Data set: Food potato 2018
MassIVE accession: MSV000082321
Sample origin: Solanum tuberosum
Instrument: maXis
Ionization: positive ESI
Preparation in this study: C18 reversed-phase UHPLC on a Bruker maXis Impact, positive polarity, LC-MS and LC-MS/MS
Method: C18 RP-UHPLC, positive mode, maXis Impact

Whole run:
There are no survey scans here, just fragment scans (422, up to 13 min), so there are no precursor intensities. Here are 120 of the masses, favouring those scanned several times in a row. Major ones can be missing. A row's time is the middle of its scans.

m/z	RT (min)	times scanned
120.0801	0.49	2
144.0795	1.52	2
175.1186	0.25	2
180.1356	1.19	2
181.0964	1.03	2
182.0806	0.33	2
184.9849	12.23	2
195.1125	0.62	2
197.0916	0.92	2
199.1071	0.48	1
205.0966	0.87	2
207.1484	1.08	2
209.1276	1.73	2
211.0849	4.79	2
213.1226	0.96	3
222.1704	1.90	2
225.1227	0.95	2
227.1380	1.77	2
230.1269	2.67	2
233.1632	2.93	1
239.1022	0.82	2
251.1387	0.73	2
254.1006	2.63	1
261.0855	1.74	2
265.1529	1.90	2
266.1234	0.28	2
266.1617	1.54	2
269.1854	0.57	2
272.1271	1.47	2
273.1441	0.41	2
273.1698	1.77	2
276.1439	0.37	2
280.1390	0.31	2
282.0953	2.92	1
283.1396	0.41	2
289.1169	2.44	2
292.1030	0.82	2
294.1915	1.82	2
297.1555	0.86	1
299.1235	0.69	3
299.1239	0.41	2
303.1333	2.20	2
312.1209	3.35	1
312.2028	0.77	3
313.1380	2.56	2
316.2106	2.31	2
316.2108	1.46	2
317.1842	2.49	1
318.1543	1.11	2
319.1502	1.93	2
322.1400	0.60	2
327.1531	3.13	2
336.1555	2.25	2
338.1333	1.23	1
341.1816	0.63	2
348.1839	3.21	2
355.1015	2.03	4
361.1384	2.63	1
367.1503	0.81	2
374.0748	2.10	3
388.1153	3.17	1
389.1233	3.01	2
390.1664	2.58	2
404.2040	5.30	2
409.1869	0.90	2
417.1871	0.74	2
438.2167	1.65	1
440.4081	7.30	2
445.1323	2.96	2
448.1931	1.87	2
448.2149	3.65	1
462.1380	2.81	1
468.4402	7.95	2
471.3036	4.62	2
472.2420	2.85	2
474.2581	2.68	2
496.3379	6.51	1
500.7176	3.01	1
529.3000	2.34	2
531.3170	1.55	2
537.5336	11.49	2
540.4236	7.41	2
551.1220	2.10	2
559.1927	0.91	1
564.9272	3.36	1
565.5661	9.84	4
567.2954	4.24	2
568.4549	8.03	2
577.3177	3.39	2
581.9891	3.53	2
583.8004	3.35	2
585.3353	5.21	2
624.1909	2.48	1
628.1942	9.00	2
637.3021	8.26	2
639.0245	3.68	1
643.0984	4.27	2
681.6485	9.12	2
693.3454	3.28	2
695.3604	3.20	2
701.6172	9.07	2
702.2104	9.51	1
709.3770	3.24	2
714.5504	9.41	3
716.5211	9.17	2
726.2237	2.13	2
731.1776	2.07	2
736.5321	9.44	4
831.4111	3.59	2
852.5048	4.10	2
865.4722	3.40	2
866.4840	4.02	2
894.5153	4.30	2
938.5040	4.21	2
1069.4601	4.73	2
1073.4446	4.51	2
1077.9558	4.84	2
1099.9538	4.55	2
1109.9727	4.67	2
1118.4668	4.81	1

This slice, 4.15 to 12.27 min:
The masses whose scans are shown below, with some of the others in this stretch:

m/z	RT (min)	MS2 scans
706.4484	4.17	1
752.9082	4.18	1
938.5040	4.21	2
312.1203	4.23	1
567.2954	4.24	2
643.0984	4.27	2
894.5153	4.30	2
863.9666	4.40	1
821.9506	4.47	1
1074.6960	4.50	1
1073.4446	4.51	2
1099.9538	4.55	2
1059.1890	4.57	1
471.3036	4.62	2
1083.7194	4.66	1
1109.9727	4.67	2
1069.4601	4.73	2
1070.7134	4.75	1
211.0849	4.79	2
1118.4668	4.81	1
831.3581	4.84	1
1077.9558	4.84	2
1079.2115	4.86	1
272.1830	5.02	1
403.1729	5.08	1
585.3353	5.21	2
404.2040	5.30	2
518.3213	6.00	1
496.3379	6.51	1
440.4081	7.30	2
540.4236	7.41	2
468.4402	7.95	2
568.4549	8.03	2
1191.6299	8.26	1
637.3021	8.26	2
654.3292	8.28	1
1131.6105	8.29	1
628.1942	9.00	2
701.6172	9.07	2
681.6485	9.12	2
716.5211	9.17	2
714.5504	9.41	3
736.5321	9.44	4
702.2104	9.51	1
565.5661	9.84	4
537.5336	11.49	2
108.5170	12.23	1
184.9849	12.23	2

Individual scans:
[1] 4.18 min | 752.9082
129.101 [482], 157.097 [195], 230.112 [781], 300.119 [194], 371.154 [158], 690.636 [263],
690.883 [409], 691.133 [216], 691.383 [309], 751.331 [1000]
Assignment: Unknown.

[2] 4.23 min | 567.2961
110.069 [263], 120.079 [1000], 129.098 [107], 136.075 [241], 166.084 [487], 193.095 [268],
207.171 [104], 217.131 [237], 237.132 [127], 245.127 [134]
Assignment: Unassigned.

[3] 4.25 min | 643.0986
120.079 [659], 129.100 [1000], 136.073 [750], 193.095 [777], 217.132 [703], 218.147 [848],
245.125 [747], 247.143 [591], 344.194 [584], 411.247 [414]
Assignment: No confident match or formula.

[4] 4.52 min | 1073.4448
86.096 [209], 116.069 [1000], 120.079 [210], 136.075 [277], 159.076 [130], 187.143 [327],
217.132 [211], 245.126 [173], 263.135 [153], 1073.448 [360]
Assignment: Low-mass fragments fit 116.069 C5H10NO2+, 86.096 C5H12N+. Commonly read as 86.096 (leucine or isoleucine immonium), though other structures fit.

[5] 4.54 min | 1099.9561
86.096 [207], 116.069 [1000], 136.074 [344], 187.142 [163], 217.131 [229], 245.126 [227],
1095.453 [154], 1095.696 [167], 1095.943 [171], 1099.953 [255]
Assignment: Low-mass fragments fit 116.069 C5H10NO2+, 86.096 C5H12N+. Commonly read as 86.096 (leucine or isoleucine immonium), though other structures fit.

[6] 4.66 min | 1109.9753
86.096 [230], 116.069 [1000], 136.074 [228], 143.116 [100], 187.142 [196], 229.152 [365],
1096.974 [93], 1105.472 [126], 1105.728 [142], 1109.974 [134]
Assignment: Low-mass fragments fit 116.069 C5H10NO2+, 86.096 C5H12N+. Commonly read as 86.096 (leucine or isoleucine immonium), though other structures fit.

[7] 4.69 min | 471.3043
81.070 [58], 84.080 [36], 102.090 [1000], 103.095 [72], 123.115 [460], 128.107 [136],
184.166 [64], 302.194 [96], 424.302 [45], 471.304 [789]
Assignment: Ion C24H43N2O7+, likely [M+H]+ of C24H42N2O7; structure open. (p = 0.80).
Peaks: 81.070 C6H9+ | 102.090 C5H12NO+ | 123.115 C9H15+ | 128.107 C7H14NO+ | 302.194 C15H28NO5+ | 471.304 C24H43N2O7+ precursor

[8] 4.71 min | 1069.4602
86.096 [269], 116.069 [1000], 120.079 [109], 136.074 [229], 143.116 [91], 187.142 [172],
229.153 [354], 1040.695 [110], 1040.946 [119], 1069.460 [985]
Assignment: Low-mass fragments fit 116.069 C5H10NO2+, 86.096 C5H12N+. Commonly read as 86.096 (leucine or isoleucine immonium), though other structures fit.

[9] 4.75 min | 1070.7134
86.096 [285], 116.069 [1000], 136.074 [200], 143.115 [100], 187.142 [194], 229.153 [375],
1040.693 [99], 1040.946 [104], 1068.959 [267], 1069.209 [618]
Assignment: Low-mass fragments fit 116.069 C5H10NO2+, 86.096 C5H12N+. Commonly read as 86.096 (leucine or isoleucine immonium), though other structures fit.

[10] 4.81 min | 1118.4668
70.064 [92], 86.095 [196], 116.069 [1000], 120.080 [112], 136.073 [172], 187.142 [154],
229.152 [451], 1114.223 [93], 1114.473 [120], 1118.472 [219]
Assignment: Low-mass fragments fit 116.069 C5H10NO2+, 86.095 C5H12N+, 70.064 C4H8N+. Commonly read as 86.095 (leucine or isoleucine immonium), though other structures fit.

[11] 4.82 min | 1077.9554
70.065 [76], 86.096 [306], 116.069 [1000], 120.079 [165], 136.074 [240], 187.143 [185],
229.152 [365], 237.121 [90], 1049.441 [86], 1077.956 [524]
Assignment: Low-mass fragments fit 116.069 C5H10NO2+, 86.096 C5H12N+, 70.065 C4H8N+. Commonly read as 86.096 (leucine or isoleucine immonium), though other structures fit.

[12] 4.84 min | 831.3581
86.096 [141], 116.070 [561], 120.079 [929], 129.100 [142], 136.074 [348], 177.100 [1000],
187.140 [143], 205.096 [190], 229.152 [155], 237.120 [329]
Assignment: Low-mass fragments fit 116.070 C5H10NO2+, 86.096 C5H12N+.

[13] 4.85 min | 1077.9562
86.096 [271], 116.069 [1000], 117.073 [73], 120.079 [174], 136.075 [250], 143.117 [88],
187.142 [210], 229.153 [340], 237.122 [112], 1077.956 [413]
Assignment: Low-mass fragments fit 116.069 C5H10NO2+, 86.096 C5H12N+. Commonly read as 86.096 (leucine or isoleucine immonium), though other structures fit.

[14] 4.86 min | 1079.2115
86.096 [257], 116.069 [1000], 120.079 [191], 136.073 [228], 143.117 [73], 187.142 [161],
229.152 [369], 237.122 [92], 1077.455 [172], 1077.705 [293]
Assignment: Low-mass fragments fit 116.069 C5H10NO2+, 86.096 C5H12N+. Commonly read as 86.096 (leucine or isoleucine immonium), though other structures fit.

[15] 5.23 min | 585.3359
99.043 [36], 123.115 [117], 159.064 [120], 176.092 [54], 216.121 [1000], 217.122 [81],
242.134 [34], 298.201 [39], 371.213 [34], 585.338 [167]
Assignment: Tentative composition C29H49N2O10+. (p = 0.58).
Peaks: 123.115 C9H15+ | 159.064 C7H11O4+ | 176.092 C7H14NO4+ | 216.121 C10H18NO4+ | 585.338 C29H49N2O10+ precursor

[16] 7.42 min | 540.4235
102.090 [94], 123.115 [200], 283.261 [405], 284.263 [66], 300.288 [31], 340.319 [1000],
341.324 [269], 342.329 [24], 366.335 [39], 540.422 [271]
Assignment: Ion C31H58NO6+, likely [M+H]+ of C31H57NO6; structure open. (p = 0.81). Likely class: Fatty Acyls.
Peaks: 102.090 C5H12NO+ | 123.115 C9H15+ | 283.261 C18H35O2+ | 340.319 C21H42NO2+ | 540.422 C31H58NO6+ precursor
Candidates for C31H57NO6 [M+H]+, with the chance of each: 23% CCCCCCCCCCCCCCCC(=O)OCCN1C(C)(C)CC(OC(=O)CCC(=O)O)CC1(C)C (in silico) | 77% none of these

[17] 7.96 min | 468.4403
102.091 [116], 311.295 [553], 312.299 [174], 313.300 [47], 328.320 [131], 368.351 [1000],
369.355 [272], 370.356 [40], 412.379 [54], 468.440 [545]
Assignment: Tentatively CCCCCCCCCCCCCCCCCC(=O)OCCN1C(C)(C)CC(O)CC1(C)C or a related isomer (C29H57NO3, [M+H]+). (p = 0.63).
Peaks: 102.091 C5H12NO+ | 311.295 C20H39O2+ | 328.320 C20H42NO2+ | 368.351 C23H46NO2+ | 412.379 C25H50NO3+ loss of C4H8 | 468.440 C29H58NO3+ precursor

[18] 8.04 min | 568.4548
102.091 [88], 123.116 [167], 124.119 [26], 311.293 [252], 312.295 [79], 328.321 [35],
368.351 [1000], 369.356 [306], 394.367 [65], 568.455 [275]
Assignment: Ion C33H62NO6+, likely [M+H]+ of C33H61NO6; structure open. (p = 0.88).
Peaks: 102.091 C5H12NO+ | 123.116 C9H15+ | 311.293 C20H39O2+ | 368.351 C23H46NO2+ | 394.367 C25H48NO2+ | 568.455 C33H62NO6+ precursor
Candidates for C33H61NO6 [M+H]+, with the chance of each: 22% CCCCCCCCCCCCCCCCCC(=O)OCCN1C(C)(C)CC(OC(=O)CCC(=O)O)CC1(C)C (in silico) | 78% none of these

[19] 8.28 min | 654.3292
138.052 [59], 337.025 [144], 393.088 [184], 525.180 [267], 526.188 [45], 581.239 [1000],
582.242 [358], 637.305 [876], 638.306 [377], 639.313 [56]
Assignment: Precursor loses NH3 to 637.305. Ranked ion formulas (unconfirmed): C29H52NO15+, score 0.32; C42H44N3O4+, score 0.11.

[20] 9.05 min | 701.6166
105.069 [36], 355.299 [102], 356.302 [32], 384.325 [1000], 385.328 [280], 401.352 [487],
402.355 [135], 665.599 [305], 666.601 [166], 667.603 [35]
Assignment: Tentative composition C44H81N2O4+. (p = 0.67).
Peaks: 355.299 C25H39O+ | 384.325 C26H42NO+ | 401.352 C26H45N2O+ | 665.599 C44H77N2O2+ loss of 2 H2O
Candidates for C44H80N2O4 [M+H]+, with the chance of each: 28% CCCCCCC(O)CCCCCCCCCCC(=O)NCc1cccc(CNC(=O)CCCCCCCCCCC(O)CCCCCC)c1 | 17% CCCCCCC(O)CCCCCCCCCCC(=O)NCc1ccc(CNC(=O)CCCCCCCCCCC(O)CCCCCC)cc1 | 3% CCCCCCCC(O)CCCCCCCCCC(=O)NCc1cccc(CNC(=O)CCCCCCCCCC(O)CCCCCCC)c1 | 52% none of these

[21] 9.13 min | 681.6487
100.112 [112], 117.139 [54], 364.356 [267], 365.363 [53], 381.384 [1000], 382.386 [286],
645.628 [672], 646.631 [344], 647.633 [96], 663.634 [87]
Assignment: Tentatively CCCCCCC(O)CCCCCCCCCCC(=O)NCCCCCCNC(=O)CCCCCCCCCCC(O)CCCCCC or a related isomer (C42H84N2O4, [M+H]+). (p = 0.51).
Peaks: 100.112 C6H14N+ | 117.139 C6H17N2+ | 364.356 C24H46NO+ | 381.384 C24H49N2O+ | 645.628 C42H81N2O2+ loss of 2 H2O | 663.634 C42H83N2O3+ loss of H2O

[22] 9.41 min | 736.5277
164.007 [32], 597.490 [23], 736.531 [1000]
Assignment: A weak lead: HexCer 34:2;O3, C40H75NO9, [M+Na]+. This ion alone may not settle the call. (p = 0.92)

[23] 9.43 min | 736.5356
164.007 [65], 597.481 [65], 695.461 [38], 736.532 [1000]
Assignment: A weak lead: HexCer 34:2;O3, C40H75NO9, [M+Na]+. This ion alone may not settle the call. (p = 0.90)

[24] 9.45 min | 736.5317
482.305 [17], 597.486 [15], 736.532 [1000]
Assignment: A weak lead: HexCer 34:2;O3, C40H75NO9, [M+Na]+. This ion alone may not settle the call. (p = 0.92)

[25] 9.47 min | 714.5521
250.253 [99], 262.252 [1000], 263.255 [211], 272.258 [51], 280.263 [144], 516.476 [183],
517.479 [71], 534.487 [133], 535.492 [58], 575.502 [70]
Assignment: Appears at about the same time as scan 22, and the two masses fit one molecule, C40H75NO9, as [M+Na]+ there and [M+H]+ here. A weak lead: HexCer 34:2;O3, C40H75NO9, [M+H]+. (p = 0.53).
Peaks: 250.253 C17H32N+ | 262.252 C18H32N+ | 272.258 C16H34NO2+ | 280.263 C18H34NO+ | 516.476 C34H62NO2+ | 534.487 C34H64NO3+ | 575.502 C37H67O4+

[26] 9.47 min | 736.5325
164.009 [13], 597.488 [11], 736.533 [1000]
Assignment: A weak lead: HexCer 34:2;O3, C40H75NO9, [M+Na]+. This ion alone may not settle the call. (p = 0.92)

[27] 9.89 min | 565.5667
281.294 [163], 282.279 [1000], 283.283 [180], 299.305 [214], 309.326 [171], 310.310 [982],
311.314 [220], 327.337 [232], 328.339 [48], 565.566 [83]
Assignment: Likely N-[2-(hexadecanoylamino)ethyl]octadecanamide, CCCCCCCCCCCCCCCCCC(=O)NCCNC(=O)CCCCCCCCCCCCCCC or a close isomer (C36H72N2O2, [M+H]+). (p = 0.73).
Peaks: 281.294 C18H37N2+ | 282.279 C18H36NO+ | 299.305 C18H39N2O+ | 309.326 C20H41N2+ | 310.310 C20H40NO+ | 327.337 C20H43N2O+ | 565.566 C36H73N2O2+ precursor

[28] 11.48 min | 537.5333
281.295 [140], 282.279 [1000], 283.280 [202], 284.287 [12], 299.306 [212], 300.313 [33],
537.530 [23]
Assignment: Tentatively N-[2-(hexadecanoylamino)ethyl]hexadecanamide, CCCCCCCCCCCCCCCC(=O)NCCNC(=O)CCCCCCCCCCCCCCC or a related isomer (C34H68N2O2, [M+H]+). (p = 0.68). Likely class: Fatty Acyls.
Peaks: 281.295 C18H37N2+ | 282.279 C18H36NO+ | 299.306 C18H39N2O+ | 537.530 C34H69N2O2+ precursor

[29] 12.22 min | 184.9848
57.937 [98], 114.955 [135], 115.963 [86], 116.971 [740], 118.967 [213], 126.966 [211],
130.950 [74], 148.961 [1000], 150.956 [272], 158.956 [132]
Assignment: Likely inorganic or metal-containing ion. (p = 0.80)

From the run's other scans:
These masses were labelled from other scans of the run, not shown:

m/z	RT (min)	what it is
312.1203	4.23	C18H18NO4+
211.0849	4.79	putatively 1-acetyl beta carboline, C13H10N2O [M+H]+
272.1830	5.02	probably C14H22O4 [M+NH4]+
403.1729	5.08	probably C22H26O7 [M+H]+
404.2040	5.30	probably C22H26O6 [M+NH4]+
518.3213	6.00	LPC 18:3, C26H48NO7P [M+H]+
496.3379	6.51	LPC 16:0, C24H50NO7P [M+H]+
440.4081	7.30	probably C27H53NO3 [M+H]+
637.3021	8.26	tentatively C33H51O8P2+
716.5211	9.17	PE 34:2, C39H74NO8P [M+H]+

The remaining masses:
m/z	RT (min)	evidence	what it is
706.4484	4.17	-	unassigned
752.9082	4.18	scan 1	unassigned
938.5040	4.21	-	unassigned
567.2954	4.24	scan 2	unassigned
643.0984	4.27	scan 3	unassigned
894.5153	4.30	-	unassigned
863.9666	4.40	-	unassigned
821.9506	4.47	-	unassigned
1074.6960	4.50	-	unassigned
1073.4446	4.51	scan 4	unassigned
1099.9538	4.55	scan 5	unassigned
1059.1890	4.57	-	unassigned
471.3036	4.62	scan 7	probably C24H42N2O7 [M+H]+
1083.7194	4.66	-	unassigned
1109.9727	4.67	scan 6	unassigned
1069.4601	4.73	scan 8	unassigned
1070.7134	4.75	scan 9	unassigned
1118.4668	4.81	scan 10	unassigned
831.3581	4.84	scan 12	unassigned
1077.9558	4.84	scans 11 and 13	unassigned
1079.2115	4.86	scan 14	unassigned
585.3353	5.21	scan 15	tentatively C29H49N2O10+
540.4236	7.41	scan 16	probably C31H57NO6 [M+H]+
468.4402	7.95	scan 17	tentatively CCCCCCCCCCCCCCCCCC(=O)OCCN1C(C)(C)CC(O)CC1(C)C or an isomer, C29H57NO3 [M+H]+, usually a lab contaminant
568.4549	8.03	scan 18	probably C33H61NO6 [M+H]+
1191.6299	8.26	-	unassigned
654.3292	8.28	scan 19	unassigned
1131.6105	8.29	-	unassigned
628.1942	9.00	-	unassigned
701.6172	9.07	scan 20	tentatively C44H81N2O4+
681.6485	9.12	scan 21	tentatively CCCCCCC(O)CCCCCCCCCCC(=O)NCCCCCCNC(=O)CCCCCCCCCCC(O)CCCCCC or an isomer, C42H84N2O4 [M+H]+, usually a lab contaminant
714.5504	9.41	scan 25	tentatively HexCer 34:2;O3, C40H75NO9 [M+H]+
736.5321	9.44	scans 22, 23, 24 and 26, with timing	probably [M+Na]+ of the molecule that gives 714.5504 (tentatively HexCer 34:2;O3)
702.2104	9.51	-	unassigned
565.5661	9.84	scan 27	likely N-[2-(hexadecanoylamino)ethyl]octadecanamide or an isomer, C36H72N2O2 [M+H]+, usually a lab contaminant
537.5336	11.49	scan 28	tentatively N-[2-(hexadecanoylamino)ethyl]hexadecanamide or an isomer, C34H68N2O2 [M+H]+, usually a lab contaminant
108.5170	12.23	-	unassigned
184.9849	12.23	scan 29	probably an inorganic or metal-containing ion

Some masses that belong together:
- At 9.41 min, 2 masses probably come from one molecule, tentatively HexCer 34:2;O3 (C40H75NO9): 714.5504 [M+H]+ and 736.5321 [M+Na]+.